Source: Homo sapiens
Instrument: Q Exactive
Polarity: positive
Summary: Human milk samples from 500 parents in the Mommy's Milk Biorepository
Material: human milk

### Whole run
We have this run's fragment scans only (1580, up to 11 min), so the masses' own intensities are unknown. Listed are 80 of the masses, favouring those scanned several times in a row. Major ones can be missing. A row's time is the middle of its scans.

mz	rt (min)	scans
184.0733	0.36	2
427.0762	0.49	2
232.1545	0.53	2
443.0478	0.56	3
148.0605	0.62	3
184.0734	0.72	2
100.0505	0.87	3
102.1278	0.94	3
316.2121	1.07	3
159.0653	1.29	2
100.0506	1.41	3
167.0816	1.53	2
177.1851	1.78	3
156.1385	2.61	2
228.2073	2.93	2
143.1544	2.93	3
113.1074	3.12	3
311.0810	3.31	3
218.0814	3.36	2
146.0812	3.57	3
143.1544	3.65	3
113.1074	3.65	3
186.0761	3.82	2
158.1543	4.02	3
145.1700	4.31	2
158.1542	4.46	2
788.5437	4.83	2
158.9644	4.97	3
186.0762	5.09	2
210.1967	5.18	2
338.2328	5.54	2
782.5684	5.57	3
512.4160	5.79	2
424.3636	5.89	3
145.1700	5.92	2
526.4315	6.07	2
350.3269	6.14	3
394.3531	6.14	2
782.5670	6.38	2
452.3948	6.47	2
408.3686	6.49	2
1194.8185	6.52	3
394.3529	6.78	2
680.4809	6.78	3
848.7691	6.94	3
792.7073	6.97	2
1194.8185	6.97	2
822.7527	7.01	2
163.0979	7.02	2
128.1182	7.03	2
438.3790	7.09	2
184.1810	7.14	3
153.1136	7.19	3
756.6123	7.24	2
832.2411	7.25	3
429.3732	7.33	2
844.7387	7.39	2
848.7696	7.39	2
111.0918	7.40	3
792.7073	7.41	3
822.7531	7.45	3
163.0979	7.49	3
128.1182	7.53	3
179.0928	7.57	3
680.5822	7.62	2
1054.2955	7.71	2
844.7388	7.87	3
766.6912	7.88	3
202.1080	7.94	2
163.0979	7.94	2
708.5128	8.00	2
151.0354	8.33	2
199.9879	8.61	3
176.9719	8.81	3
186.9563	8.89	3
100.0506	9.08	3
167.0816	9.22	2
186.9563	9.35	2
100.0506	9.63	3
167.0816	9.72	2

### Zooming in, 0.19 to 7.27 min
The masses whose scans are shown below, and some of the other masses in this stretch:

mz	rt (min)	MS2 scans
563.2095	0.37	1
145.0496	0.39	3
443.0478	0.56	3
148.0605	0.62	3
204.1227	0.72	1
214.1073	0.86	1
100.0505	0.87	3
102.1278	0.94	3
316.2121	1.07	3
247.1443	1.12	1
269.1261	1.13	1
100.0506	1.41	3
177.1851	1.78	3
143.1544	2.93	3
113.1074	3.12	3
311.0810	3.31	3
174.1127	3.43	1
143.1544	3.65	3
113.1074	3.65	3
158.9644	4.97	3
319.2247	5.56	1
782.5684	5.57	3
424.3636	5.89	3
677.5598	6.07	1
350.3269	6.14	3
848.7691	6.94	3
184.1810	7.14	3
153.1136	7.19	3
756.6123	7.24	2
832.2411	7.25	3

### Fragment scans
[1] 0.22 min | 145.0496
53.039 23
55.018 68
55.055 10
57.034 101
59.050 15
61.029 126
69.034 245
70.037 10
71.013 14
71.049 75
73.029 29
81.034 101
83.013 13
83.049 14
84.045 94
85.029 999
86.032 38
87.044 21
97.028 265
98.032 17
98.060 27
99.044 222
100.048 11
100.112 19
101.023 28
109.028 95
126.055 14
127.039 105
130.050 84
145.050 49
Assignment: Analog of 1,6-anhydro-b-glucose (OC1C2COC(O2)C(O)C1O); mass difference -18.0106, -H2O. That gives C6H9O4+. Probably water lost: an anhydro form, or an in-source dehydration ion of the same compound; the site is not known. The link is tentative.
Annotated peaks: m/z 53.039 C4H5+ (loss of C2H4O4) | m/z 55.018 C3H3O+ (loss of C3H6O3) | m/z 55.055 C4H7+ (loss of C2H2O4) | m/z 57.034 C3H5O+ (loss of C3H4O3) | m/z 61.029 C2H5O2+ (loss of C4H4O2) | m/z 69.034 C4H5O+ (loss of C2H4O3) | m/z 71.049 C4H7O+ (loss of C2H2O3) | m/z 73.029 C3H5O2+ (loss of C3H4O2) | m/z 81.034 C5H5O+ (loss of CH2O2 + H2O) | m/z 83.013 C4H3O2+ (loss of C2H6O2) | m/z 85.029 C4H5O2+ (loss of C2H4O2) | m/z 87.044 C4H7O2+ (loss of C2H2O2) | m/z 97.028 C5H5O2+ (loss of CH4O2) | m/z 99.044 C5H7O2+ (loss of CH2O2) | m/z 101.023 C4H5O3+ (loss of C2H4O) | m/z 109.028 C6H5O2+ (loss of 2 H2O) | m/z 127.039 C6H7O3+ (loss of H2O) | m/z 145.050 C6H9O4+ (precursor)

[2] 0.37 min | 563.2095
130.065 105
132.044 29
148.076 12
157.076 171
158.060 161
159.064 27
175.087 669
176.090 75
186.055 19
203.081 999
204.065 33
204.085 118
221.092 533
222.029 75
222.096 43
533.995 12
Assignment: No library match. Formula: undetermined. Small ions: 157.076 C10H9N2+, 130.065 C9H8N+.

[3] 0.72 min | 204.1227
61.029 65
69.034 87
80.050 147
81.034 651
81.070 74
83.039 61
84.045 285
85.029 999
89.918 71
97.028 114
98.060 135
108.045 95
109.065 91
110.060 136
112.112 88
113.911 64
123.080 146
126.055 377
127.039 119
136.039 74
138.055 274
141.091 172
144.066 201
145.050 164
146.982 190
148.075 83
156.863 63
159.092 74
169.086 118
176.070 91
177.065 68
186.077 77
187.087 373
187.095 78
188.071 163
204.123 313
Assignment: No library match. Ranked ion formulas (unconfirmed): C9H18NO4+, score 0.49. Mass differences fit H2O + NH3 to 169.086, C3H9N to 145.050. Small ions: 159.092 C10H11N2+, 145.050 C6H9O4+, 144.066 C6H10NO3+, 141.091 C8H13O2+, 112.112 C7H14N+, 98.060 C5H8NO+, 85.029 C4H5O2+, 84.045 C4H6NO+, 81.070 C6H9+, 69.034 C4H5O+, 61.029 C2H5O2+. Possible markers: 84.045 (glutamate or glutamine fragment).

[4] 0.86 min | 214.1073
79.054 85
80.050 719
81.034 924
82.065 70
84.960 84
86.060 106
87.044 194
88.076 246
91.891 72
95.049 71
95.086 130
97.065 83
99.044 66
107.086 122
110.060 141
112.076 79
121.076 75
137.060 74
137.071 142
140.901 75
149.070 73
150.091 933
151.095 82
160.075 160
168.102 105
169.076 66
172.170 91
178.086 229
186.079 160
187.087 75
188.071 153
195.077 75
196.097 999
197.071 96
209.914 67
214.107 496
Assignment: Ion C10H16NO4+, likely [M+H]+ of C10H15NO4; structure open.
Annotated peaks: m/z 79.054 C6H7+ (loss of C4H9NO4) | m/z 80.050 C5H6N+ (loss of C5H10O4) | m/z 81.034 C5H5O+ (loss of C5H11NO3) | m/z 82.065 C5H8N+ (loss of C5H8O4) | m/z 86.060 C4H8NO+ (loss of C6H8O3) | m/z 87.044 C4H7O2+ (loss of C6H9NO2) | m/z 88.076 C4H10NO+ (loss of C6H6O3) | m/z 95.049 C6H7O+ (loss of C4H9NO3) | m/z 95.086 C7H11+ (loss of C3H5NO4) | m/z 97.065 C6H9O+ (loss of C4H7NO3) | m/z 99.044 C5H7O2+ (loss of C5H9NO2) | m/z 107.086 C8H11+ (loss of C2H5NO4) | m/z 110.060 C6H8NO+ (loss of C4H8O3) | m/z 112.076 C6H10NO+ (loss of C4H6O3) | m/z 137.060 C8H9O2+ (loss of C2H7NO2) | m/z 150.091 C9H12NO+ (loss of CH2O2 + H2O) | m/z 160.075 C10H10NO+ (loss of 3 H2O) | m/z 168.102 C9H14NO2+ (loss of CH2O2) | m/z 178.086 C10H12NO2+ (loss of 2 H2O) | m/z 196.097 C10H14NO3+ (loss of H2O) | m/z 214.107 C10H16NO4+ (precursor)

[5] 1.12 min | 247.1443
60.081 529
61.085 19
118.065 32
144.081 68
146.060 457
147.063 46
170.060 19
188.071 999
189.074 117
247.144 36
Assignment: [M+H]+ of Hypaphorine (C14H18N2O2); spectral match. C[N+](C)(C)C(Cc1c[nH]c2ccccc12)C(=O)[O-].
Annotated peaks: m/z 60.081 C3H10N+ protonated trimethylamine | m/z 118.065 C8H8N+ (loss of C6H11NO2) | m/z 144.081 C10H10N+ (loss of C4H9NO2) | m/z 146.060 C9H8NO+ (loss of C5H11NO) | m/z 170.060 C11H8NO+ | m/z 188.071 C11H10NO2+ (loss of C3H9N) | m/z 247.144 C14H19N2O2+ (precursor)

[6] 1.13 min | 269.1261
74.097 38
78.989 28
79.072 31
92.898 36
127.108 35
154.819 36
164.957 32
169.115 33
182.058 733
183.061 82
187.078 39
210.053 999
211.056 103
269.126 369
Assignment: Elutes with scan 5, and together they fit one molecule, C14H18N2O2, as [M+H]+ there and [M+Na]+ here. That would make the ion C14H18N2NaO2+.
Annotated peaks: m/z 182.058 C10H9NNaO+ (loss of C4H9NO) | m/z 210.053 C11H9NNaO2+ (loss of C3H9N) | m/z 269.126 C14H18N2NaO2+ (precursor)

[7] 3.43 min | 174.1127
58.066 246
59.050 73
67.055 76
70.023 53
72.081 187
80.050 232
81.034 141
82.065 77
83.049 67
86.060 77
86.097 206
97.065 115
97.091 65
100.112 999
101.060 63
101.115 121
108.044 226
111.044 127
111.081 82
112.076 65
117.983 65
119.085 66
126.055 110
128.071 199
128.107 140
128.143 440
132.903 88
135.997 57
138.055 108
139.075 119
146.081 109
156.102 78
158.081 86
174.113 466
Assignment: Ion C8H16NO3+, likely [M+H]+ of C8H15NO3; structure open.
Annotated peaks: m/z 58.066 C3H8N+ (loss of C5H8O3) | m/z 59.050 C3H7O+ (loss of C5H9NO2) | m/z 67.055 C5H7+ (loss of C3H9NO3) | m/z 72.081 C4H10N+ (loss of C4H6O3) | m/z 80.050 C5H6N+ | m/z 81.034 C5H5O+ | m/z 82.065 C5H8N+ (loss of C3H8O3) | m/z 83.049 C5H7O+ (loss of C3H9NO2) | m/z 86.060 C4H8NO+ (loss of C4H8O2) | m/z 86.097 C5H12N+ (loss of C3H4O3) | m/z 97.065 C6H9O+ (loss of C2H7NO2) | m/z 100.112 C6H14N+ (loss of C2H2O3) | m/z 101.060 C5H9O2+ (loss of C3H7NO) | m/z 108.044 C6H6NO+ | m/z 111.044 C6H7O2+ | m/z 111.081 C7H11O+ (loss of CH5NO2) | m/z 112.076 C6H10NO+ (loss of C2H6O2) | m/z 126.055 C6H8NO2+ | m/z 128.071 C6H10NO2+ (loss of C2H6O) | m/z 128.107 C7H14NO+ (loss of CH2O2) | m/z 139.075 C8H11O2+ (loss of H2O + NH3) | m/z 146.081 C6H12NO3+ (loss of C2H4) | m/z 156.102 C8H14NO2+ (loss of H2O) | m/z 158.081 C7H12NO3+ (loss of CH4) | m/z 174.113 C8H16NO3+ (precursor)

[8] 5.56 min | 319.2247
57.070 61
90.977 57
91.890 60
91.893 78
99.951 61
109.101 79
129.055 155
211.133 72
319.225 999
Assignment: Ion formula C18H32NaO3+; adduct and structure open. Another ion of the same compound would help confirm this.
Annotated peaks: m/z 57.070 C4H9+ | m/z 109.101 C8H13+ | m/z 129.055 C6H9O3+ (loss of C12H23Na) | m/z 211.133 C12H19O3+ (loss of C6H13Na) | m/z 319.225 C18H32NaO3+ (precursor)

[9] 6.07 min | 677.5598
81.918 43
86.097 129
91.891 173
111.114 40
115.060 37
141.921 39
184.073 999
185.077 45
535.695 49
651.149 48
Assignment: sphingomyelin; SM 32:0;O2; C37H77N2O6P; [M+H]+. Sum composition; the individual chains are not resolved.
Annotated peaks: m/z 86.097 C5H12N+ | m/z 184.073 C5H15NO4P+

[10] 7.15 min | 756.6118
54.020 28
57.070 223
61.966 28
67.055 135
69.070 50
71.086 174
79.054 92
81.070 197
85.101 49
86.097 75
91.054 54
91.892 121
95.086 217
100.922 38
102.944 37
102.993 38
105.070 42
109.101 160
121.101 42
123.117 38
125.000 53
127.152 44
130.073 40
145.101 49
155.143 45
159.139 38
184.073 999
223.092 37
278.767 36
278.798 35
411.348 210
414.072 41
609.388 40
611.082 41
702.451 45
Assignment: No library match. Formula: undetermined. Small ions: 109.101 C8H13+, 95.086 C7H11+, 91.054 C7H7+, 86.097 C5H12N+, 81.070 C6H9+, 79.054 C6H7+, 71.086 C5H11+, 67.055 C5H7+, 57.070 C4H9+.

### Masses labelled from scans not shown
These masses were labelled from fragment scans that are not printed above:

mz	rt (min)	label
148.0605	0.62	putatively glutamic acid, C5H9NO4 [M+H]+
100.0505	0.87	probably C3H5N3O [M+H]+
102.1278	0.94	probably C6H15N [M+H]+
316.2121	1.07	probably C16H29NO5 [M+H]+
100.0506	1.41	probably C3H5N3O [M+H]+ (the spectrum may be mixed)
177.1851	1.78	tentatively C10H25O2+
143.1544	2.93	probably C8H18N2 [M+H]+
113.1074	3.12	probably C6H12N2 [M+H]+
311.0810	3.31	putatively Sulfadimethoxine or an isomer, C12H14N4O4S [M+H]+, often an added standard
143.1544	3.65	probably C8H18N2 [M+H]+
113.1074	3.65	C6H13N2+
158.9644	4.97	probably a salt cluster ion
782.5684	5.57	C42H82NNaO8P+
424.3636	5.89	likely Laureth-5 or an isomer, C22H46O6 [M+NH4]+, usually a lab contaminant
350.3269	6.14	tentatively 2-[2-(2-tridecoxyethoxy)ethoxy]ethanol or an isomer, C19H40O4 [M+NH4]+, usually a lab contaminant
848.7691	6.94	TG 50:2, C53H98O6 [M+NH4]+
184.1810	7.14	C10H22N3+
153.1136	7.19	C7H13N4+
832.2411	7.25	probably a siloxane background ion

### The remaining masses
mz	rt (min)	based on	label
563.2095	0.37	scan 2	not assigned
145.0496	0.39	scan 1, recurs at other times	C6H9O4+ (perhaps background, or a peak's tail)
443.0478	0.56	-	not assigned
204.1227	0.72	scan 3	not assigned
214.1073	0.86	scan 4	probably C10H15NO4 [M+H]+
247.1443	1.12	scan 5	putatively Hypaphorine, C14H18N2O2 [M+H]+
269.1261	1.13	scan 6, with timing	probably [M+Na]+ of the molecule that gives 247.1443 (putatively Hypaphorine)
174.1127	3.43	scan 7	probably C8H15NO3 [M+H]+
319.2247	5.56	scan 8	probably C18H32NaO3+
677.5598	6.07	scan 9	SM 32:0;O2, C37H77N2O6P [M+H]+
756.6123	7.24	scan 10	not assigned

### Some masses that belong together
- At 1.12 min, 2 masses probably come from one molecule, putatively Hypaphorine (C14H18N2O2): 247.1443 [M+H]+ and 269.1261 [M+Na]+.